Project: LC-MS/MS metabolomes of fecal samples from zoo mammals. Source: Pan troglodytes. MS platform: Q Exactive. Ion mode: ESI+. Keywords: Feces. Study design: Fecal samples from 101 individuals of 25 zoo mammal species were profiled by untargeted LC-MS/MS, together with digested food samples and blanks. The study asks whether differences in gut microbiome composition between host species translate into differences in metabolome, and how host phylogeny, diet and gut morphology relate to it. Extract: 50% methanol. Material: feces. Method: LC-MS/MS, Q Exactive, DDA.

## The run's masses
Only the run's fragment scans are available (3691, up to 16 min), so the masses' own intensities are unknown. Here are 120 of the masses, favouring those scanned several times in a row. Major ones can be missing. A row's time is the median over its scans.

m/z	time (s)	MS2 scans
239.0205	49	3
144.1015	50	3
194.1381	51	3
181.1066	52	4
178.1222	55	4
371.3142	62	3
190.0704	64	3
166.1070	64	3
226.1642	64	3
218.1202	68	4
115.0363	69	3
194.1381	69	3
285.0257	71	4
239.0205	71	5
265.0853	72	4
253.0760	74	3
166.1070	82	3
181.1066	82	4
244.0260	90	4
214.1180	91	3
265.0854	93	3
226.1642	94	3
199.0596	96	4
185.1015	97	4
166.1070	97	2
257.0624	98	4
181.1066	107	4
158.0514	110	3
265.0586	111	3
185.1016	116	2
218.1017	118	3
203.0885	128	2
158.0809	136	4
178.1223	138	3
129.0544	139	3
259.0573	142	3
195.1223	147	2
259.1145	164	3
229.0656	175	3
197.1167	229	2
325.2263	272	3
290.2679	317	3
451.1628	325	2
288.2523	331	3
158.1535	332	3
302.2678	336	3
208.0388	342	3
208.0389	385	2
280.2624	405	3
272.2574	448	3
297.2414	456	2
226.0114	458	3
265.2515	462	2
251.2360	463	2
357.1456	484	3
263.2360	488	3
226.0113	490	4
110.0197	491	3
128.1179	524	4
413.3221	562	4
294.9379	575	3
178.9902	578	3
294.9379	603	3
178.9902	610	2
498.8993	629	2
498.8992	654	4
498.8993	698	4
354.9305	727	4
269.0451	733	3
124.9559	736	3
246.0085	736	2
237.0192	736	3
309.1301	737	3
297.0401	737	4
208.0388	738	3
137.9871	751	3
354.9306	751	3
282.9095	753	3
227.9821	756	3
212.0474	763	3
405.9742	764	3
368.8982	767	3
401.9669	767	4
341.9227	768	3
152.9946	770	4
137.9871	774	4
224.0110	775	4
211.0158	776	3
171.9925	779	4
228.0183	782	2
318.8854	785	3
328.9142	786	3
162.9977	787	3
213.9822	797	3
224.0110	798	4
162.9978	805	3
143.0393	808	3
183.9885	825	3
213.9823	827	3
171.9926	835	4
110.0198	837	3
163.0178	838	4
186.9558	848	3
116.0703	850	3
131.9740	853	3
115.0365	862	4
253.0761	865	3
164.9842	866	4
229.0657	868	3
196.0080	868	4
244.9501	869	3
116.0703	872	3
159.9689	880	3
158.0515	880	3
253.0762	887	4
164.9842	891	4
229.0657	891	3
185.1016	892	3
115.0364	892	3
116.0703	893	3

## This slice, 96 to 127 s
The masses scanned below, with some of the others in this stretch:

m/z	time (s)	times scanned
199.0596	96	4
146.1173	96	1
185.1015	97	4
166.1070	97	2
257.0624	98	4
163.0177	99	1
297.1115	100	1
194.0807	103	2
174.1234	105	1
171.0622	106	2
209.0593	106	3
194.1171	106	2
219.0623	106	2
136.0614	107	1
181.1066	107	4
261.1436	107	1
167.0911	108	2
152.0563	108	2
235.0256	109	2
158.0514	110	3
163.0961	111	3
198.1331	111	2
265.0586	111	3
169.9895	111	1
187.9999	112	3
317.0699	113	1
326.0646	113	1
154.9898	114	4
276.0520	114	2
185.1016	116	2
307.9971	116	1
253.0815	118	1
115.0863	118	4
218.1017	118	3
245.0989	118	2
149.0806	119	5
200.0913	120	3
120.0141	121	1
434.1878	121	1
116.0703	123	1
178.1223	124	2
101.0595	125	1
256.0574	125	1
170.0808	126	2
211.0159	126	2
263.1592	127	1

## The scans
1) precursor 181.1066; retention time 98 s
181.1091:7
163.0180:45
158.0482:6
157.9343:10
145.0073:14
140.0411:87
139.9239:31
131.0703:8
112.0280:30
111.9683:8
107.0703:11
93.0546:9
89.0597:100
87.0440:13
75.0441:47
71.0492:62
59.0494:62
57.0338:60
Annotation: Likely formula C7H16O5 ([M+H]+, ion C7H17O5+). Likely class: Glycerolipids.
Possible structures for C7H16O5 [M+H]+ (probability):
- 3-(2-hydroxy-3-methoxypropoxy)propane-1,2-diol, COCC(O)COCC(O)CO: 16%
- 3-[(2S)-3-hydroxy-2-methoxypropoxy]propane-1,2-diol, COC(CO)COCC(O)CO: 12%
- COCC(CO)OC(CO)CO (in silico): 5%
- 2-(2-hydroxy-3-methoxypropoxy)propane-1,3-diol, COCC(O)COC(CO)CO: 4%
- other: 63%
Peak formulas, by exact mass:
- m/z 57.0338 C3H5O+
- m/z 59.0494 C3H7O+
- m/z 71.0492 C4H7O+
- m/z 75.0441 C3H7O2+
- m/z 87.0440 C4H7O2+
- m/z 89.0597 C4H9O2+
- m/z 93.0546 C3H9O3+
- m/z 107.0703 C4H11O3+
- m/z 131.0703 C6H11O3+
- m/z 181.1091 C7H17O5+ (precursor)

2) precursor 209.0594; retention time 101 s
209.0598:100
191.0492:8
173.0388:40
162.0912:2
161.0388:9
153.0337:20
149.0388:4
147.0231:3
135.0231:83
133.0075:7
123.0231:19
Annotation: The ion is best explained as C14H9O2+.

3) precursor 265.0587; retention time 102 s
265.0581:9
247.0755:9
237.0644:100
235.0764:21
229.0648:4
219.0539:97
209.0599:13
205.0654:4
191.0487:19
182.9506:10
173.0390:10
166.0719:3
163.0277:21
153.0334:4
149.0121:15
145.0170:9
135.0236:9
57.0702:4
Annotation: Likely calcium adduct ion: CaC8H17O7+.

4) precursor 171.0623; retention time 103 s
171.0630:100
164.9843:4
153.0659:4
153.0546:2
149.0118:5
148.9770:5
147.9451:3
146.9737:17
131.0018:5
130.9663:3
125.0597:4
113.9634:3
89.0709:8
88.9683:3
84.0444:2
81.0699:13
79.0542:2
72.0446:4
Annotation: Ion formula C6H12NaO4+; adduct and structure open. Another ion of the same compound would help confirm this.

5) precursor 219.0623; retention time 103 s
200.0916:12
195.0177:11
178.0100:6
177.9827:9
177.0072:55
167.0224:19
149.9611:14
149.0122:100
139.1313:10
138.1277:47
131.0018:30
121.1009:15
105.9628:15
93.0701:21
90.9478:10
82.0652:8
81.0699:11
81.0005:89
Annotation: Elutes with scan 1, and together they fit one molecule, C7H16O5, as [M+H]+ there and [M+K]+ here. Going by this scan only: Small ions: 93.0701 C7H9+, 82.0652 C5H8N+, 81.0699 C6H9+.

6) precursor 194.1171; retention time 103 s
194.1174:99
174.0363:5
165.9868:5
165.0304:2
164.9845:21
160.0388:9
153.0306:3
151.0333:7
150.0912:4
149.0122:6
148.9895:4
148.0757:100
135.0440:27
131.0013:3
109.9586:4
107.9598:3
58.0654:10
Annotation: Best ion formula, uncertain: C11H16NO2+.
Possible structures (probability):
- COc1ccc(C(=O)[N+](C)(C)C)cc1 as [M]+ (in silico): 7%
- Ethyl 2-(ethylamino)benzoate, CCNc1ccccc1C(=O)OCC as [M+H]+: 4%
- other: 89%
Peak formulas, by exact mass:
- m/z 58.0654 C3H8N+
- m/z 135.0440 C8H7O2+
- m/z 148.0757 C9H10NO+
- m/z 150.0912 C9H12NO+
- m/z 194.1174 C11H16NO2+ (precursor)

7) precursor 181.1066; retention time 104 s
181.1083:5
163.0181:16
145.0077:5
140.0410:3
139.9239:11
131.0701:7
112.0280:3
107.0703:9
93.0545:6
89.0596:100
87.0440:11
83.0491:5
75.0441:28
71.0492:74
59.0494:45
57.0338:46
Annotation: Likely formula C7H16O5 ([M+H]+, ion C7H17O5+). Likely class: Glycerolipids.
Possible structures for C7H16O5 [M+H]+ (probability):
- 3-(2-hydroxy-3-methoxypropoxy)propane-1,2-diol, COCC(O)COCC(O)CO: 16%
- 3-[(2S)-3-hydroxy-2-methoxypropoxy]propane-1,2-diol, COC(CO)COCC(O)CO: 12%
- COCC(CO)OC(CO)CO (in silico): 5%
- 2-(2-hydroxy-3-methoxypropoxy)propane-1,3-diol, COCC(O)COC(CO)CO: 4%
- other: 63%
Peak formulas, by exact mass:
- m/z 57.0338 C3H5O+
- m/z 59.0494 C3H7O+
- m/z 71.0492 C4H7O+
- m/z 75.0441 C3H7O2+
- m/z 83.0491 C5H7O+
- m/z 87.0440 C4H7O2+
- m/z 89.0596 C4H9O2+
- m/z 93.0545 C3H9O3+
- m/z 107.0703 C4H11O3+
- m/z 131.0701 C6H11O3+
- m/z 181.1083 C7H17O5+ (precursor)

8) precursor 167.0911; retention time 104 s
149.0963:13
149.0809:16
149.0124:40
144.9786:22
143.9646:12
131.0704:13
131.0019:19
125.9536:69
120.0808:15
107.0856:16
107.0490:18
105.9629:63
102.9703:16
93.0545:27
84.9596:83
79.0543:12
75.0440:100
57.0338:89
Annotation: Precursor loses H2O to 149.0809, 2 H2O to 131.0704. Small ions: 149.0809 C6H13O4+, 93.0545 C3H9O3+, 75.0440 C3H7O2+.

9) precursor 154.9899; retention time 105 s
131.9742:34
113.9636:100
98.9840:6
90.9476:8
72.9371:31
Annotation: Likely inorganic or metal-containing ion.

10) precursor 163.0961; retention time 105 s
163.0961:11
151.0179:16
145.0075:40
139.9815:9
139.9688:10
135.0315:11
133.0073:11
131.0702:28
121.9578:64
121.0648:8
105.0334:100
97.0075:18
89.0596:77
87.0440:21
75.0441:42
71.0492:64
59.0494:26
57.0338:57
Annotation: Likely formula C7H14O4 ([M+H]+, ion C7H15O4+).
Peak formulas, by exact mass:
- m/z 57.0338 C3H5O+
- m/z 59.0494 C3H7O+
- m/z 71.0492 C4H7O+
- m/z 75.0441 C3H7O2+
- m/z 87.0440 C4H7O2+
- m/z 89.0596 C4H9O2+
- m/z 131.0702 C6H11O3+
- m/z 163.0961 C7H15O4+ (precursor)

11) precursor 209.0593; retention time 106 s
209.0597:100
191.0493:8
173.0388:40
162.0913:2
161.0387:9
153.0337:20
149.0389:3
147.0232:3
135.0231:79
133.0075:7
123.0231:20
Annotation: The ion is best explained as C14H9O2+.

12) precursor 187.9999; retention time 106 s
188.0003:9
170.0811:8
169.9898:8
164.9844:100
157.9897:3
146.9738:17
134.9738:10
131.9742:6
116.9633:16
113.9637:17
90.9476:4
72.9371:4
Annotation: Likely inorganic or metal-containing ion.

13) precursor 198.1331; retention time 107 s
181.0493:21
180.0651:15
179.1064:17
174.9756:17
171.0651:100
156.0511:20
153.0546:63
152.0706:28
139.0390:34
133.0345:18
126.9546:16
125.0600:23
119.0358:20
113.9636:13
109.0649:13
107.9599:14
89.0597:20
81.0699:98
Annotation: Elutes with scan 1, and the two masses fit one molecule, C7H16O5, as [M+H]+ there and [M+NH4]+ here. The ion is then C7H20NO5+.

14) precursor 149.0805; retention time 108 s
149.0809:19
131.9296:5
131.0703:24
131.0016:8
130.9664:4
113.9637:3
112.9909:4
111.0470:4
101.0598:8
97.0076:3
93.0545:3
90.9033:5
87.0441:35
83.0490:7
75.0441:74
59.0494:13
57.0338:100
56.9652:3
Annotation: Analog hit: Ethylene glycol diglycidyl ether | C(COCC1CO1)OCC1CO1 | [M+H]+ | delta -26.0157 | -C2H2. Likely C6H12O4, observed as [M+H]+. The scaffold is a hypothesis.
Peak formulas, by exact mass:
- m/z 57.0338 C3H5O+
- m/z 59.0494 C3H7O+
- m/z 75.0441 C3H7O2+
- m/z 83.0490 C5H7O+
- m/z 87.0441 C4H7O2+
- m/z 93.0545 C3H9O3+
- m/z 101.0598 C5H9O2+
- m/z 131.0703 C6H11O3+
- m/z 149.0809 C6H13O4+ (precursor)

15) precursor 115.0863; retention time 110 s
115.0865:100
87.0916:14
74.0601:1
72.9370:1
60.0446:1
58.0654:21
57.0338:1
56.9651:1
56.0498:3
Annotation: [M+H]+ of C5H10N2O; best candidate, uncertain: 1,3-Dimethyl-2-imidazolidinone, CN1CCN(C)C1=O.
Possible structures for C5H10N2O [M+H]+ (probability):
- 1,3-Dimethyl-2-imidazolidinone, CN1CCN(C)C1=O: 68%
- 1-methylpiperazin-2-one, CN1CCNCC1=O: 7%
- other: 25%
Peak formulas, by exact mass:
- m/z 56.0498 C3H6N+
- m/z 58.0654 C3H8N+
- m/z 87.0916 C4H11N2+
- m/z 115.0865 C5H11N2O+ (precursor)

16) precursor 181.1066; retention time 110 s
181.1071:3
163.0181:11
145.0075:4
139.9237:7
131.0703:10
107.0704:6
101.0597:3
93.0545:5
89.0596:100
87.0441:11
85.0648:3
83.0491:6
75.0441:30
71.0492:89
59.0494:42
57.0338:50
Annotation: Likely formula C7H16O5 ([M+H]+, ion C7H17O5+). Likely class: Glycerolipids.
Possible structures for C7H16O5 [M+H]+ (probability):
- 3-(2-hydroxy-3-methoxypropoxy)propane-1,2-diol, COCC(O)COCC(O)CO: 16%
- 3-[(2S)-3-hydroxy-2-methoxypropoxy]propane-1,2-diol, COC(CO)COCC(O)CO: 12%
- COCC(CO)OC(CO)CO (in silico): 5%
- 2-(2-hydroxy-3-methoxypropoxy)propane-1,3-diol, COCC(O)COC(CO)CO: 4%
- other: 63%
Peak formulas, by exact mass:
- m/z 57.0338 C3H5O+
- m/z 59.0494 C3H7O+
- m/z 71.0492 C4H7O+
- m/z 75.0441 C3H7O2+
- m/z 83.0491 C5H7O+
- m/z 87.0441 C4H7O2+
- m/z 89.0596 C4H9O2+
- m/z 93.0545 C3H9O3+
- m/z 107.0704 C4H11O3+
- m/z 131.0703 C6H11O3+
- m/z 181.1071 C7H17O5+ (precursor)

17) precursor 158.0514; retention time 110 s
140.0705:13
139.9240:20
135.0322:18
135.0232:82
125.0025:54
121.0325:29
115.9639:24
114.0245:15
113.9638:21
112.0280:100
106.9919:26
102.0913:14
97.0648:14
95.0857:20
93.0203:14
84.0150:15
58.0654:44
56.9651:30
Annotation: Small ions: 97.0648 C6H9O+, 95.0857 C7H11+.

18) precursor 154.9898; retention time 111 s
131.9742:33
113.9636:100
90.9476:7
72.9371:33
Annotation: Likely inorganic or metal-containing ion.

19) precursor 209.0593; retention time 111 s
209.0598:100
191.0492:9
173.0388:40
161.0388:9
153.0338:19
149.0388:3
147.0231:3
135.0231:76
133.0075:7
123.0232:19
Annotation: The ion is best explained as C14H9O2+.

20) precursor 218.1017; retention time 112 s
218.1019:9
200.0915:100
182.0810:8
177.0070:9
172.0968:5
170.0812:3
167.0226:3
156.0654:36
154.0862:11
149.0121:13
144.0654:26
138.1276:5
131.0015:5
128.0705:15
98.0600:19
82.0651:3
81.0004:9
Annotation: Ion formula C9H16NO5+; adduct and structure open.
Peak formulas, by exact mass:
- m/z 98.0600 C5H8NO+
- m/z 128.0705 C6H10NO2+
- m/z 144.0654 C6H10NO3+
- m/z 154.0862 C8H12NO2+
- m/z 156.0654 C7H10NO3+
- m/z 172.0968 C8H14NO3+
- m/z 182.0810 C9H12NO3+
- m/z 200.0915 C9H14NO4+
- m/z 218.1019 C9H16NO5+ (precursor)

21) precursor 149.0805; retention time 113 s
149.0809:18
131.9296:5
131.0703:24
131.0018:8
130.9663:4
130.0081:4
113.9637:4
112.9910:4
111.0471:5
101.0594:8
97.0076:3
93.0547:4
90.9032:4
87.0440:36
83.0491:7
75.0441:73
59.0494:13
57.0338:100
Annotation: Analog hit: Ethylene glycol diglycidyl ether | C(COCC1CO1)OCC1CO1 | [M+H]+ | delta -26.0157 | -C2H2. Ion C6H13O4+, neutral C6H12O4. The link is tentative.
Peak formulas, by exact mass:
- m/z 57.0338 C3H5O+
- m/z 59.0494 C3H7O+
- m/z 75.0441 C3H7O2+
- m/z 83.0491 C5H7O+
- m/z 87.0440 C4H7O2+
- m/z 93.0547 C3H9O3+
- m/z 101.0594 C5H9O2+
- m/z 131.0703 C6H11O3+
- m/z 149.0809 C6H13O4+ (precursor)

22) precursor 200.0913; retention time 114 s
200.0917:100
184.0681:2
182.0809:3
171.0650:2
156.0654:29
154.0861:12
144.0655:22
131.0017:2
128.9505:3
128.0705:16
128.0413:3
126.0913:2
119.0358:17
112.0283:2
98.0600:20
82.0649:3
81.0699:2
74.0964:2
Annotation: Best ion formula, uncertain: C9H14NO4+.
Peak formulas, by exact mass:
- m/z 81.0699 C6H9+
- m/z 82.0649 C5H8N+
- m/z 98.0600 C5H8NO+
- m/z 119.0358 C7H5NO+•
- m/z 126.0913 C7H12NO+
- m/z 128.0705 C6H10NO2+
- m/z 144.0655 C6H10NO3+
- m/z 154.0861 C8H12NO2+
- m/z 156.0654 C7H10NO3+
- m/z 171.0650 C8H11O4+
- m/z 182.0809 C9H12NO3+
- m/z 200.0917 C9H14NO4+ (precursor)

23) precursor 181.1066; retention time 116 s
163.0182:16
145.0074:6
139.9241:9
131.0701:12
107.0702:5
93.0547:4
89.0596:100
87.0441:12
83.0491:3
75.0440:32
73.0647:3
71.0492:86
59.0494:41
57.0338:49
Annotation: Ion formula C7H17O5+; adduct and structure open. Likely class: Glycerolipids.
Peak formulas, by exact mass:
- m/z 57.0338 C3H5O+
- m/z 59.0494 C3H7O+
- m/z 71.0492 C4H7O+
- m/z 75.0440 C3H7O2+
- m/z 87.0441 C4H7O2+
- m/z 89.0596 C4H9O2+
- m/z 93.0547 C3H9O3+
- m/z 107.0702 C4H11O3+
- m/z 131.0701 C6H11O3+

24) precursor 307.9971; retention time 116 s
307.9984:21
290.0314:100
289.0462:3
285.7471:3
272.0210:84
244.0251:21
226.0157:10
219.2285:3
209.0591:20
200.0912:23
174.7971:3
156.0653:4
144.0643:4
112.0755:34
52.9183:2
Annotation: Precursor loses HCl to 272.0210.

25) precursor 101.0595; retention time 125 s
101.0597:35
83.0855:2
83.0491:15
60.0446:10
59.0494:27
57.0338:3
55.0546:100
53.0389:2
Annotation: Likely formula C5H8O2 ([M+H]+, ion C5H9O2+). Likely class: Lactones.
Possible structures for C5H8O2 [M+H]+ (probability):
- 5-valerolactone, O=C1CCCCO1: 41%
- pent-2-enoic acid, CCC=CC(=O)O: 9%
- 4-ethyloxetan-2-one, CCC1CC(=O)O1: 5%
- other: 45%
Peak formulas, by exact mass:
- m/z 55.0546 C4H7+
- m/z 59.0494 C3H7O+
- m/z 83.0491 C5H7O+
- m/z 101.0597 C5H9O2+ (precursor)

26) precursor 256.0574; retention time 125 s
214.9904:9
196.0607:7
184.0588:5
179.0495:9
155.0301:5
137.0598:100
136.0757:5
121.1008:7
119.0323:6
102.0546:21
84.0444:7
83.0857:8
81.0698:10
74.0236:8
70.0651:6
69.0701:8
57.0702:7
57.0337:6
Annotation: Likely formula C9H15NO5 ([M+K]+, ion C9H15KNO5+). Another ion of the same compound would help confirm this.
Peak formulas, by exact mass:
- m/z 57.0337 C3H5O+
- m/z 57.0702 C4H9+
- m/z 69.0701 C5H9+
- m/z 70.0651 C4H8N+
- m/z 74.0236 C2H4NO2+
- m/z 81.0698 C6H9+
- m/z 83.0857 C6H11+
- m/z 84.0444 C4H6NO+
- m/z 102.0546 C4H8NO2+
- m/z 136.0757 C8H10NO+
- m/z 137.0598 C8H9O2+

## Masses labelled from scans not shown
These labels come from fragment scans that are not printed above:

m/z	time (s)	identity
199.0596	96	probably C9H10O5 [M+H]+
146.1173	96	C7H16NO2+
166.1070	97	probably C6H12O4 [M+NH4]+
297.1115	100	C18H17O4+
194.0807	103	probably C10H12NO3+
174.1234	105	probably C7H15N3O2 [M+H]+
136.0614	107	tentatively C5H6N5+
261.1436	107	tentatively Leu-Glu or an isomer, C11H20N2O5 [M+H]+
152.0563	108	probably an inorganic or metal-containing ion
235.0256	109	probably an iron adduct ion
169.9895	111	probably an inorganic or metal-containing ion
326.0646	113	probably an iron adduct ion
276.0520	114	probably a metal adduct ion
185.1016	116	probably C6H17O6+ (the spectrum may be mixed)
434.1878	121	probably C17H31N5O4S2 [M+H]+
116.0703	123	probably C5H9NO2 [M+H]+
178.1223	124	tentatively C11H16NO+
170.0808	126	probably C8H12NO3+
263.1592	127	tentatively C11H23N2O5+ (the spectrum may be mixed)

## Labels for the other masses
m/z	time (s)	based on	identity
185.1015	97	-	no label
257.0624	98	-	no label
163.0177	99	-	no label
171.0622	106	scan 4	probably C6H12NaO4+
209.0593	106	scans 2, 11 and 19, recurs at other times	C14H9O2+ (perhaps background, or a peak's tail)
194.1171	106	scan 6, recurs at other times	tentatively C11H16NO2+ (perhaps background, or a peak's tail)
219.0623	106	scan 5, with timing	probably [M+K]+ of the molecule that gives 181.1066 (C7H16O5)
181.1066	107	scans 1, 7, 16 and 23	probably C7H16O5 [M+H]+
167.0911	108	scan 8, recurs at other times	no label (perhaps background, or a peak's tail)
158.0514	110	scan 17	no label
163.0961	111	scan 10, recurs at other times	probably C7H14O4 [M+H]+ (perhaps background, or a peak's tail)
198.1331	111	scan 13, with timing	probably [M+NH4]+ of the molecule that gives 181.1066 (C7H16O5)
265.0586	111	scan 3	probably a calcium adduct ion
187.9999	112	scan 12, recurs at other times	probably an inorganic or metal-containing ion (perhaps background, or a peak's tail)
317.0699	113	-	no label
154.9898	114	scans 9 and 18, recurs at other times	probably an inorganic or metal-containing ion (perhaps background, or a peak's tail)
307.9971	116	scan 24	no label
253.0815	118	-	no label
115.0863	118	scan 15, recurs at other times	tentatively 1,3-Dimethyl-2-imidazolidinone, C5H10N2O [M+H]+ (perhaps background, or a peak's tail)
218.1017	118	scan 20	C9H16NO5+
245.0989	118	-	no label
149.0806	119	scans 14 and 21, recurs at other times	probably C6H12O4 [M+H]+ (perhaps background, or a peak's tail)
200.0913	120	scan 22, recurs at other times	tentatively C9H14NO4+ (perhaps background, or a peak's tail)
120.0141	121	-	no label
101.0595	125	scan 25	probably C5H8O2 [M+H]+
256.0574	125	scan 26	probably C9H15NO5 [M+K]+
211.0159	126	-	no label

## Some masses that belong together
- At 107 s, 3 masses probably come from one molecule, C7H16O5: 181.1066 [M+H]+, 198.1331 [M+NH4]+ and 219.0623 [M+K]+.